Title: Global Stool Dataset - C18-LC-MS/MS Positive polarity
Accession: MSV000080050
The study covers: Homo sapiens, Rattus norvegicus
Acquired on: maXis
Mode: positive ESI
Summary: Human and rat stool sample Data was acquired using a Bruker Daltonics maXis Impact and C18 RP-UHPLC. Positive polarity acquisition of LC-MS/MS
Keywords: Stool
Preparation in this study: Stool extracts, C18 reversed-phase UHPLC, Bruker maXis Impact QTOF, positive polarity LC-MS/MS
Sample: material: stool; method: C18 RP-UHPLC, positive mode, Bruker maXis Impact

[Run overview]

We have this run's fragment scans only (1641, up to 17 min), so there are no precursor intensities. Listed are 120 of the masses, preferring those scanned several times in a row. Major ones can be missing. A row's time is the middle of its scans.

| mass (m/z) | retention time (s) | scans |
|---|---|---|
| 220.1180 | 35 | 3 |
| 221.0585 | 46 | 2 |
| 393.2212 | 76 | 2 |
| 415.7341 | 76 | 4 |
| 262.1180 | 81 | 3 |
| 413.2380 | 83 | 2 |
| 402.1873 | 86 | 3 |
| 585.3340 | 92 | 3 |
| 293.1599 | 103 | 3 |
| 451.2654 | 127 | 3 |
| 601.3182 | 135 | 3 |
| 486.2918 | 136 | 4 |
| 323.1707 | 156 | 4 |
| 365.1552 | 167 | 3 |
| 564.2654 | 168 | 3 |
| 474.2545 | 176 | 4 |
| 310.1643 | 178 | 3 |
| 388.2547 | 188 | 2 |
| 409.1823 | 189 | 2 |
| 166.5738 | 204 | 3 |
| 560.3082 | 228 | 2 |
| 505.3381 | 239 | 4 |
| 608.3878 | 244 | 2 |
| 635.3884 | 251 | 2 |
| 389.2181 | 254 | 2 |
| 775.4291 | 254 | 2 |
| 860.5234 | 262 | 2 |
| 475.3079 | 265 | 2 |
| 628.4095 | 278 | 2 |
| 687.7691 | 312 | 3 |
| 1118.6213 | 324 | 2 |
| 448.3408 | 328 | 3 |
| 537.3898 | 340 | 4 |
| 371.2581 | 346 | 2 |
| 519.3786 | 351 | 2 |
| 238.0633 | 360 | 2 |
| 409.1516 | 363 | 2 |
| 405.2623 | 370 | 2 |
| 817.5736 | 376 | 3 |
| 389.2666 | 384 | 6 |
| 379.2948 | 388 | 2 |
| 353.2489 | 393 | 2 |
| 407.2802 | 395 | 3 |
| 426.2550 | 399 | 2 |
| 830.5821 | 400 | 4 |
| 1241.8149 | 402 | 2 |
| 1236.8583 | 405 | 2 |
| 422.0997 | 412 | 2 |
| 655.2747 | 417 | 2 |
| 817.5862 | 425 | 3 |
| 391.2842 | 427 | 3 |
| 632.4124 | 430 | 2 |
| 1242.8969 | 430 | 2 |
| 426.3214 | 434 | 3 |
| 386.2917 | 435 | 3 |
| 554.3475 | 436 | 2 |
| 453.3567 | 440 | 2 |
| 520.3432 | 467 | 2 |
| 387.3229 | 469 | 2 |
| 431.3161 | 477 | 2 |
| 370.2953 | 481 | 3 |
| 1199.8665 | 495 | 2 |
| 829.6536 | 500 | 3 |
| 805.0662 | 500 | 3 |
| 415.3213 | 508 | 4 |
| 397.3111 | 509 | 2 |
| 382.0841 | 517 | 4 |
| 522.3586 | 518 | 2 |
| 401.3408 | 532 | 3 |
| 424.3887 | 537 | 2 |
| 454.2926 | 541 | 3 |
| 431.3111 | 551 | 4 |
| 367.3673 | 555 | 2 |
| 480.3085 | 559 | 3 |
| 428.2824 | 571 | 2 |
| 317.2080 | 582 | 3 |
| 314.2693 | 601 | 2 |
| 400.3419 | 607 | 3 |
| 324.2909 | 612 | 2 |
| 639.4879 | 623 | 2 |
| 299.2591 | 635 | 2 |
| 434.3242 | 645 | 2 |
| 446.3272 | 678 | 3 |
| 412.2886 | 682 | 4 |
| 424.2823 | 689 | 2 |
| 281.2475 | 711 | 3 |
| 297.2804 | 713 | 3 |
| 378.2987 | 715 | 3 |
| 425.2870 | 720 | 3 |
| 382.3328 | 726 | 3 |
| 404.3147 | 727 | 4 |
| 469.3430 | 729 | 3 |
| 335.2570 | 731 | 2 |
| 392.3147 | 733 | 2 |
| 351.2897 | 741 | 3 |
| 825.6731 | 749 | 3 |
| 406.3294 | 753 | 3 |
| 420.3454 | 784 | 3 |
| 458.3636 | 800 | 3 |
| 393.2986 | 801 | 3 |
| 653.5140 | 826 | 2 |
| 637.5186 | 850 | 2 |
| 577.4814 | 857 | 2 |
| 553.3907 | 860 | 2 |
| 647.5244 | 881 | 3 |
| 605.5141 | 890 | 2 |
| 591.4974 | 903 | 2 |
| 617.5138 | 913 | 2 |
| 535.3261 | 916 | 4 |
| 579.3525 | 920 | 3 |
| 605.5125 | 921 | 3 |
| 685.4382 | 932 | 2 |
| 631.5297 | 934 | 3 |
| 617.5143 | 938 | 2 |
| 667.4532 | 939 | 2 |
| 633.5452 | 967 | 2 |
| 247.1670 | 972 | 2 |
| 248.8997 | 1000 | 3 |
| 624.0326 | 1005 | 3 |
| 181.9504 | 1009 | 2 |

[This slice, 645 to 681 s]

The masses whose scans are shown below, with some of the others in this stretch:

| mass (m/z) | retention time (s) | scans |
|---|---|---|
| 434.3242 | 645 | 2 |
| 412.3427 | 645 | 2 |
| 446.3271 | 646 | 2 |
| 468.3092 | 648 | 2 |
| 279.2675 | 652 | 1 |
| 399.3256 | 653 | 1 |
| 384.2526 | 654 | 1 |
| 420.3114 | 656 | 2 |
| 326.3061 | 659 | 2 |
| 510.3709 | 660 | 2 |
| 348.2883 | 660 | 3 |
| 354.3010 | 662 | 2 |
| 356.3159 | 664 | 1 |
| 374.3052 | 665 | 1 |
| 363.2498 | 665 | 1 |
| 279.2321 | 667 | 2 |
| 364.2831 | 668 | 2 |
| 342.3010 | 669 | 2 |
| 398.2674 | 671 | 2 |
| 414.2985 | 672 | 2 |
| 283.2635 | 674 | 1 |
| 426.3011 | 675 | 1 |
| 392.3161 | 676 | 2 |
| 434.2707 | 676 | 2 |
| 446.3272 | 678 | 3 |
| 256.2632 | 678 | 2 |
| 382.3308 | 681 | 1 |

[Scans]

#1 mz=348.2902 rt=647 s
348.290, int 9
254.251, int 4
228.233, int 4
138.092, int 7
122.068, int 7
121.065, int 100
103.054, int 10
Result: Composition C22H38NO2+; not identified further.
Peak formulas, by exact mass: 103.054: C8H7+ | 121.065: C8H9O+ | 138.092: C8H12NO+ | 228.233: C14H30NO+ | 348.290: C22H38NO2+ precursor

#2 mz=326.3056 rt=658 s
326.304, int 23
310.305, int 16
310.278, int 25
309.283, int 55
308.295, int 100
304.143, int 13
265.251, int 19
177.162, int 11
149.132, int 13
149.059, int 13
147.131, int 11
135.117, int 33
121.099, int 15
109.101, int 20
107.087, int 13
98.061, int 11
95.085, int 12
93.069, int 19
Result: Composition C20H40NO2+; not identified further.
Peak formulas, by exact mass: 93.069: C7H9+ | 95.085: C7H11+ | 98.061: C5H8NO+ | 107.087: C8H11+ | 109.101: C8H13+ | 135.117: C10H15+ | 149.132: C11H17+ | 177.162: C13H21+ | 265.251: C18H33O+ | 308.295: C20H38NO+ | 326.304: C20H40NO2+ precursor

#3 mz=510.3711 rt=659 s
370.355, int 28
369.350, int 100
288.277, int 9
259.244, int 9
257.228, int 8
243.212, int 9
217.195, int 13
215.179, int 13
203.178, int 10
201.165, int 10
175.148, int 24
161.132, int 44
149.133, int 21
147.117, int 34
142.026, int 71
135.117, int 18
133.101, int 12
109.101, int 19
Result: [M+H]+ of C29H52NO4P; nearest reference CC(C)CCCC(C)C1CCC2C3CC=C4CC(OP(=O)(O)OCCN)CCC4(C)C3CCC12C, or a close isomer.
Peak formulas, by exact mass: 109.101: C8H13+ | 133.101: C10H13+ | 135.117: C10H15+ | 142.026: C2H9NO4P+ | 147.117: C11H15+ | 149.133: C11H17+ | 161.132: C12H17+ | 175.148: C13H19+ | 201.165: C15H21+ | 203.178: C15H23+ | 215.179: C16H23+ | 217.195: C16H25+ | 243.212: C18H27+ | 369.350: C27H45+

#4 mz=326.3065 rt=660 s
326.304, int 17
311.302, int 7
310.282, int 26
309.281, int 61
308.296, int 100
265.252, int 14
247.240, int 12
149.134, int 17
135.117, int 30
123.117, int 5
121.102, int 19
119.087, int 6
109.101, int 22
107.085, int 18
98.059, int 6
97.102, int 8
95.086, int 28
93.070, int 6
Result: Tentatively the lipid NAE 18:1 (C20H39NO2, [M+H]+).
Peak formulas, by exact mass: 93.070: C7H9+ | 95.086: C7H11+ | 97.102: C7H13+ | 98.059: C5H8NO+ | 107.085: C8H11+ | 109.101: C8H13+ | 119.087: C9H11+ | 121.102: C9H13+ | 123.117: C9H15+ | 135.117: C10H15+ | 149.134: C11H17+ | 247.240: C18H31+ | 265.252: C18H33O+ | 308.296: C20H38NO+ | 309.281: C20H37O2+ | 326.304: C20H40NO2+ precursor

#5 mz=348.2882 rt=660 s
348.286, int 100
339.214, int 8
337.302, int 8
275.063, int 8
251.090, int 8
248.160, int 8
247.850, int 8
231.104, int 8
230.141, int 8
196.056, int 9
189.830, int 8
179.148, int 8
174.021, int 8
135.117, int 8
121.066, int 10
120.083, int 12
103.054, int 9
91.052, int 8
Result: Appears at about the same time as scan 4, and together they fit one molecule, C20H39NO2, as [M+H]+ there and [M+Na]+ here. That would make the ion C20H39NNaO2+.

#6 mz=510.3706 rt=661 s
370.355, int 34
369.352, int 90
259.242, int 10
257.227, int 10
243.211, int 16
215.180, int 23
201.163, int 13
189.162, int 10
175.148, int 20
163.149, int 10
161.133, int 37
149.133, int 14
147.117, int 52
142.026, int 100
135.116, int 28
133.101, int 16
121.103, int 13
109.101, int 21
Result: Level 2: C29H52NO4P | [M+H]+ | CC(C)CCCC(C)C1CCC2C3CC=C4CC(OP(=O)(O)OCCN)CCC4(C)C3CCC12C.
Peak formulas, by exact mass: 109.101: C8H13+ | 133.101: C10H13+ | 135.116: C10H15+ | 142.026: C2H9NO4P+ | 147.117: C11H15+ | 149.133: C11H17+ | 161.133: C12H17+ | 163.149: C12H19+ | 175.148: C13H19+ | 189.162: C14H21+ | 201.163: C15H21+ | 215.180: C16H23+ | 243.211: C18H27+ | 257.227: C19H29+ | 259.242: C19H31+ | 369.352: C27H45+ from *C1CCC2(C)C(=CCC3C2CCC2(C)C(C(C)CCCC(C)C)CCC32)C1

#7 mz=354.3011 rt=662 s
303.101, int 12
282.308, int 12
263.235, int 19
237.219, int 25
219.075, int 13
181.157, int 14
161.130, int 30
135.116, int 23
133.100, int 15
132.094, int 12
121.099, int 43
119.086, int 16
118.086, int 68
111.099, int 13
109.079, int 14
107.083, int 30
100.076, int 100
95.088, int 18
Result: Likely formula C21H39NO3 ([M+H]+, ion C21H40NO3+). Much of the strong signal is not assigned to this ion.

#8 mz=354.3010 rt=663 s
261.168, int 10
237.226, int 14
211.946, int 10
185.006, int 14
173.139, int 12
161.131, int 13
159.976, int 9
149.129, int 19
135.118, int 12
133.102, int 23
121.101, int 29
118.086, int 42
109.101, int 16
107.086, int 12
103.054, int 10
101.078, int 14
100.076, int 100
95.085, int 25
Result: Composition C21H40NO3+; not identified further.
Peak formulas, by exact mass: 95.085: C7H11+ | 100.076: C5H10NO+ | 103.054: C8H7+ | 107.086: C8H11+ | 109.101: C8H13+ | 118.086: C5H12NO2+ | 121.101: C9H13+ | 133.102: C10H13+ | 135.118: C10H15+

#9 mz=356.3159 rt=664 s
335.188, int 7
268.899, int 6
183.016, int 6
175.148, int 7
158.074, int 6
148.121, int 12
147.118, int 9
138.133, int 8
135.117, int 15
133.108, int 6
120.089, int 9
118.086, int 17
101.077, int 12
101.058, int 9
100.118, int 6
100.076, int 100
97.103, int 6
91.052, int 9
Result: Likely formula C21H41NO3 ([M+H]+, ion C21H42NO3+).
Peak formulas, by exact mass: 100.076: C5H10NO+ | 101.058: C5H9O2+ | 118.086: C5H12NO2+ | 135.117: C10H15+ | 147.118: C11H15+ | 175.148: C13H19+

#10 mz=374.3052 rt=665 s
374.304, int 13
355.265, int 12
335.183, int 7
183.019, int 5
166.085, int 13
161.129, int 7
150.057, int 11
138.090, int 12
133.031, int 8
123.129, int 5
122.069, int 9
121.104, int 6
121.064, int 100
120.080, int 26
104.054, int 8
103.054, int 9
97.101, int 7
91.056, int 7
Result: Likely formula C24H39NO2 ([M+H]+, ion C24H40NO2+).
Peak formulas, by exact mass: 91.056: C7H7+ | 97.101: C7H13+ | 103.054: C8H7+ | 120.080: C8H10N+ | 121.064: C8H9O+ | 138.090: C8H12NO+ | 166.085: C9H12NO2+ | 374.304: C24H40NO2+ precursor

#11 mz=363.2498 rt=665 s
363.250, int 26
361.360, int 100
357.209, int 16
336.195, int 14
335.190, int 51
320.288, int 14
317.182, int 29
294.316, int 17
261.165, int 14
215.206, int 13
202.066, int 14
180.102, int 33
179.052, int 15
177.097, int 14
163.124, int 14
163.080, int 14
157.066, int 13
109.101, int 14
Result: Fragments with one fitting formula: 109.101 C8H13+. No confident formula. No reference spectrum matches.

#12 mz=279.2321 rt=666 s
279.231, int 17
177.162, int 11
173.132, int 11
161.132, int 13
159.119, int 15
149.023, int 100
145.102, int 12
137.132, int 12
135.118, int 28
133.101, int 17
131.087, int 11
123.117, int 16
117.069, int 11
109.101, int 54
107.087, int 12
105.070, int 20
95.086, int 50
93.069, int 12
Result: Composition C18H31O2+; not identified further.
Peak formulas, by exact mass: 93.069: C7H9+ | 95.086: C7H11+ | 105.070: C8H9+ | 107.087: C8H11+ | 109.101: C8H13+ | 117.069: C9H9+ | 123.117: C9H15+ | 131.087: C10H11+ | 133.101: C10H13+ | 137.132: C10H17+ | 145.102: C11H13+ | 161.132: C12H17+ | 177.162: C13H21+ | 279.231: C18H31O2+ precursor

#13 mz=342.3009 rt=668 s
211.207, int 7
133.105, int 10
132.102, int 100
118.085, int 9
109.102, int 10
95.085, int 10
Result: Likely formula C20H39NO3 ([M+H]+, ion C20H40NO3+).
Peak formulas, by exact mass: 95.085: C7H11+ | 109.102: C8H13+ | 118.085: C5H12NO2+ | 132.102: C6H14NO2+ | 211.207: C14H27O+
Candidates for C20H39NO3 [M+H]+, with the chance of each: Leu-C14:0, CCCCCCCCCCCCCC(=O)NC(CC(C)C)C(=O)O, p=0.09 | 3-methyl-2-(tetradecanoylamino)pentanoic acid, CCCCCCCCCCCCCC(=O)NC(C(=O)O)C(C)CC, p=0.04 | something else, p=0.87

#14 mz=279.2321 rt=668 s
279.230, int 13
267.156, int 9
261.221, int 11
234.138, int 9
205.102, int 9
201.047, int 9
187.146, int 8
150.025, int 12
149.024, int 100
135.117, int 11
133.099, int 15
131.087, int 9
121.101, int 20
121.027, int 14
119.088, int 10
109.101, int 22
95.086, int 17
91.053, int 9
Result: Tentative composition C18H31O2+.

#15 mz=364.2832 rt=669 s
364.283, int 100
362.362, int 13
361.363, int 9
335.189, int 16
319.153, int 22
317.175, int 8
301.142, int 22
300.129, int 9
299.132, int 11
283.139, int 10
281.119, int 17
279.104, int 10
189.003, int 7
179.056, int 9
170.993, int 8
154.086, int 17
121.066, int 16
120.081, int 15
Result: Comes out with scan 13, and the two masses fit one molecule, C20H39NO3, as [M+H]+ there and [M+Na]+ here. The ion is then C20H39NNaO3+.

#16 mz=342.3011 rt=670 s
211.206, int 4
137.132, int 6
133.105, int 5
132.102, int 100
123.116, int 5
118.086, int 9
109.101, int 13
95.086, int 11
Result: Likely formula C20H39NO3 ([M+H]+, ion C20H40NO3+).
Peak formulas, by exact mass: 95.086: C7H11+ | 109.101: C8H13+ | 118.086: C5H12NO2+ | 123.116: C9H15+ | 132.102: C6H14NO2+ | 137.132: C10H17+ | 211.206: C14H27O+

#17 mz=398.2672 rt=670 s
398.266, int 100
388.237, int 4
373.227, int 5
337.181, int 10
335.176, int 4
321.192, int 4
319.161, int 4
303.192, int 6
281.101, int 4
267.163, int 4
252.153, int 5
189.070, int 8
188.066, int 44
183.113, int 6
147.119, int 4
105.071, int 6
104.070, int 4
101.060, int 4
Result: [M+Na]+ of C23H37NO3; a weak lead is N-Tetradecanoylphenylalanine, CCCCCCCCCCCCCC(=O)NC(Cc1ccccc1)C(=O)O or something close to it. This ion alone may not settle the call.
Peak formulas, by exact mass: 101.060: C5H9O2+ | 104.070: C4H10NO2+ | 105.071: C8H9+ | 188.066: C9H11NNaO2+ | 303.192: C17H28NaO3+ | 398.266: C23H37NNaO3+ precursor

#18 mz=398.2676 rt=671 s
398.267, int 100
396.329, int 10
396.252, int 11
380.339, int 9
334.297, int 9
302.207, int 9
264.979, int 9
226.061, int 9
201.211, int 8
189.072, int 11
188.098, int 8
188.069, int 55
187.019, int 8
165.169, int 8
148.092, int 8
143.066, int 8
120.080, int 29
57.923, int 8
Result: Composition C23H37NNaO3+; not identified further. This ion alone may not settle the call.

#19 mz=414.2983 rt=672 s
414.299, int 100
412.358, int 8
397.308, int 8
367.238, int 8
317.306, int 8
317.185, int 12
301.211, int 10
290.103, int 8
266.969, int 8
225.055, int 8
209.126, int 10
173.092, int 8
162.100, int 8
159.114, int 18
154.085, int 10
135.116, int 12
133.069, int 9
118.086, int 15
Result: Tentative composition C24H41NNaO3+. This ion alone may not settle the call.

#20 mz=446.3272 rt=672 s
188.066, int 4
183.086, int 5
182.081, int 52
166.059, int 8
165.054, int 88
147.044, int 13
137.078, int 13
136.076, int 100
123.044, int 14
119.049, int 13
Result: Composition C27H44NO4+; not identified further.
Peak formulas, by exact mass: 119.049: C8H7O+ | 123.044: C7H7O2+ | 136.076: C8H10NO+ | 147.044: C9H7O2+ | 165.054: C9H9O3+ | 182.081: C9H12NO3+

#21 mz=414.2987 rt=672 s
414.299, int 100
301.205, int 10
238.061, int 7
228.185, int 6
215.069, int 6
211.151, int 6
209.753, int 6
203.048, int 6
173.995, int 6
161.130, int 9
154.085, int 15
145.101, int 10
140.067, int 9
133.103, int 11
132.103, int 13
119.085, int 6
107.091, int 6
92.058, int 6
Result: Tentative composition C24H41NNaO3+. This ion alone may not settle the call.

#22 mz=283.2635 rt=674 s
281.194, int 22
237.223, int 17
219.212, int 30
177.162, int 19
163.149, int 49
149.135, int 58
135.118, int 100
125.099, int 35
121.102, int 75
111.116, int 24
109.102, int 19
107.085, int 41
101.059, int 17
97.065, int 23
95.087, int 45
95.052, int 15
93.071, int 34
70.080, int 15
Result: Composition C18H35O2+; not identified further. Much of the strong signal is not assigned to this ion.

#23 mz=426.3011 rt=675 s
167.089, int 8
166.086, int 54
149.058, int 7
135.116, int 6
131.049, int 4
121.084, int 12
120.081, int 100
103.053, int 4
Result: Likely formula C27H39NO3 ([M+H]+, ion C27H40NO3+).
Peak formulas, by exact mass: 103.053: C8H7+ | 120.081: C8H10N+ | 131.049: C9H7O+ | 135.116: C10H15+ | 166.086: C9H12NO2+

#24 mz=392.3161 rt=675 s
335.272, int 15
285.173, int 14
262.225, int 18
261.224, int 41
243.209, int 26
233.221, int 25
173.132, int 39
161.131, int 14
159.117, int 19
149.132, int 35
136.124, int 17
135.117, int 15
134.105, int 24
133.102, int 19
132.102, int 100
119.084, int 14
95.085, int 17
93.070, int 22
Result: Composition C24H42NO3+; not identified further.
Peak formulas, by exact mass: 93.070: C7H9+ | 95.085: C7H11+ | 119.084: C9H11+ | 132.102: C6H14NO2+ | 133.102: C10H13+ | 135.117: C10H15+ | 149.132: C11H17+ | 159.117: C12H15+ | 161.131: C12H17+ | 173.132: C13H17+ | 243.209: C18H27+

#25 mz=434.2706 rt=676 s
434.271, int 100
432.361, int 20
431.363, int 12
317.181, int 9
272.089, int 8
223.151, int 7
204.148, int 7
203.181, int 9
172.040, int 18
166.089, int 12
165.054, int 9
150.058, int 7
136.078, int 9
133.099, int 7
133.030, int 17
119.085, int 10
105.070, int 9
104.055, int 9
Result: Composition C23H41NNaO3S+; not identified further. This ion alone may not settle the call.
Peak formulas, by exact mass: 105.070: C8H9+ | 119.085: C9H11+ | 133.030: C8H5O2+ | 136.078: C5H14NOS+ | 150.058: C5H12NO2S+ | 165.054: C9H9O3+ | 166.089: C6H16NO2S+ | 223.151: C14H23S+ | 434.271: C23H41NNaO3S+ precursor

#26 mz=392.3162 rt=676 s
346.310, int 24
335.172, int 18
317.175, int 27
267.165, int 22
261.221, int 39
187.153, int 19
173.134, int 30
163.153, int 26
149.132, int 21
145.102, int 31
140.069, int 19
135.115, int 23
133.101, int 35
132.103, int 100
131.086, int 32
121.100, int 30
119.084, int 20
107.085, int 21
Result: Likely formula C24H41NO3 ([M+H]+, ion C24H42NO3+).
Peak formulas, by exact mass: 107.085: C8H11+ | 121.100: C9H13+ | 131.086: C10H11+ | 132.103: C6H14NO2+ | 133.101: C10H13+ | 140.069: C7H10NO2+ | 145.102: C11H13+ | 149.132: C11H17+ | 173.134: C13H17+ | 261.221: C18H29O+ | 346.310: C23H40NO+

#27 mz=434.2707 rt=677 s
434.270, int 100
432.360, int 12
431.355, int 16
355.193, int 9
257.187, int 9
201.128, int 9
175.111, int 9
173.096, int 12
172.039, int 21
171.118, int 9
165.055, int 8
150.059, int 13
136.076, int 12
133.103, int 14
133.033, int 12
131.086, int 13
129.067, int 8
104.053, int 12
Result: Composition C23H41NNaO3S+; not identified further. This ion alone may not settle the call.
Peak formulas, by exact mass: 104.053: C4H10NS+ | 131.086: C10H11+ | 133.033: C5H9O2S+ | 136.076: C8H10NO+ | 150.059: C5H12NO2S+ | 165.055: C9H9O3+ | 171.118: C13H15+ | 173.096: C12H13O+ | 175.111: C12H15O+ | 201.128: C14H17O+ | 257.187: C16H26NaO+ | 434.270: C23H41NNaO3S+ precursor

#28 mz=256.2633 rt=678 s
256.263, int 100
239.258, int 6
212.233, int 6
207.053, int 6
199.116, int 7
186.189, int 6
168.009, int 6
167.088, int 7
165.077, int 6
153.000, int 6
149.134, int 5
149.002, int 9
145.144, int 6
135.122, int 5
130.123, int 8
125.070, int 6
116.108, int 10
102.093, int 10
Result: Tentative composition C16H34NO+. A better scan would help confirm this.

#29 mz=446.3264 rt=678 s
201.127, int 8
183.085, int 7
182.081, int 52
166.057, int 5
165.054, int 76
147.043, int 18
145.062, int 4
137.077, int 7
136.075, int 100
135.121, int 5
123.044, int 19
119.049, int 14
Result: Composition C27H44NO4+; not identified further.
Peak formulas, by exact mass: 119.049: C8H7O+ | 123.044: C7H7O2+ | 136.075: C8H10NO+ | 147.043: C9H7O2+ | 165.054: C9H9O3+ | 182.081: C9H12NO3+ | 201.127: C14H17O+

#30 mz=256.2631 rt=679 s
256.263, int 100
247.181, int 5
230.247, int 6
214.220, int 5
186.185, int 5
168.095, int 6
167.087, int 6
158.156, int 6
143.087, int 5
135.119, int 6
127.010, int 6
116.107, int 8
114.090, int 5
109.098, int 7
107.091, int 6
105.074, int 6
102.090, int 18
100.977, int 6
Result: Tentative composition C16H34NO+.

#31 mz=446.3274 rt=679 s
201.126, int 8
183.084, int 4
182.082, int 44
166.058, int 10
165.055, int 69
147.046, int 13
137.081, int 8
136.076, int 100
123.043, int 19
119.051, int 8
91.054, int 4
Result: Composition C27H44NO4+; not identified further.
Peak formulas, by exact mass: 91.054: C7H7+ | 123.043: C7H7O2+ | 136.076: C8H10NO+ | 165.055: C9H9O3+ | 182.082: C9H12NO3+ | 201.126: C14H17O+

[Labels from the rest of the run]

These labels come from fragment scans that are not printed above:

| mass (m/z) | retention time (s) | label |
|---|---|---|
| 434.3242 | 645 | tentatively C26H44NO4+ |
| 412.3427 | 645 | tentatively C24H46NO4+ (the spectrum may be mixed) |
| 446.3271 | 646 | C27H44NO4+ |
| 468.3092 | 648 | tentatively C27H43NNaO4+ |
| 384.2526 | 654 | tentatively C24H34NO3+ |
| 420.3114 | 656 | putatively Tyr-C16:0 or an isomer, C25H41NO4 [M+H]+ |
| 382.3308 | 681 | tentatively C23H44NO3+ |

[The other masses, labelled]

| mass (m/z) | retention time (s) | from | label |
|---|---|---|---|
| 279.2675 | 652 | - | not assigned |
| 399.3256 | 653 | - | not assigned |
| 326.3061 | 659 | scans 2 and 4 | tentatively NAE 18:1, C20H39NO2 [M+H]+ |
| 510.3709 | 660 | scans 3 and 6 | putatively CC(C)CCCC(C)C1CCC2C3CC=C4CC(OP(=O)(O)OCCN)CCC4(C)C3CCC12C, C29H52NO4P [M+H]+ |
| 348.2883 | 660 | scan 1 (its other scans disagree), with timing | C22H38NO2+, though it may just be [M+Na]+ of the molecule that gives 326.3061 (tentatively NAE 18:1) |
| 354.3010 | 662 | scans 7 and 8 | probably C21H39NO3 [M+H]+ (the spectrum may be mixed) |
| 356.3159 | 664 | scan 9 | probably C21H41NO3 [M+H]+ |
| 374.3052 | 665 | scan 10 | probably C24H39NO2 [M+H]+ |
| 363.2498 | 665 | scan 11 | not assigned |
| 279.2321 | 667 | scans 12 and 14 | C18H31O2+ |
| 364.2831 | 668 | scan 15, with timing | probably [M+Na]+ of the molecule that gives 342.3010 (C20H39NO3) |
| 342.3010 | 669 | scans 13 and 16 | probably C20H39NO3 [M+H]+ |
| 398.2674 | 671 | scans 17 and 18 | tentatively N-Tetradecanoylphenylalanine or an isomer, C23H37NO3 [M+Na]+ |
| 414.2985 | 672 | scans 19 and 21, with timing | probably [M+Na]+ of the molecule that gives 392.3161 (C24H41NO3) |
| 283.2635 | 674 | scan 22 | probably C18H35O2+ (the spectrum may be mixed) |
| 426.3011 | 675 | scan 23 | probably C27H39NO3 [M+H]+ |
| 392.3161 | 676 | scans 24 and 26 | probably C24H41NO3 [M+H]+ |
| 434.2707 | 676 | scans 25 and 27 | probably C23H41NNaO3S+ |
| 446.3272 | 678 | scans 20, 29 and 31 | C27H44NO4+ |
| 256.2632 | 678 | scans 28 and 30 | tentatively C16H34NO+ |

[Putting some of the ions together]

- At 669 s, 2 masses probably come from one molecule, C20H39NO3: 342.3010 [M+H]+ and 364.2831 [M+Na]+.
- At 676 s, 2 masses probably come from one molecule, C24H41NO3: 392.3161 [M+H]+ and 414.2985 [M+Na]+.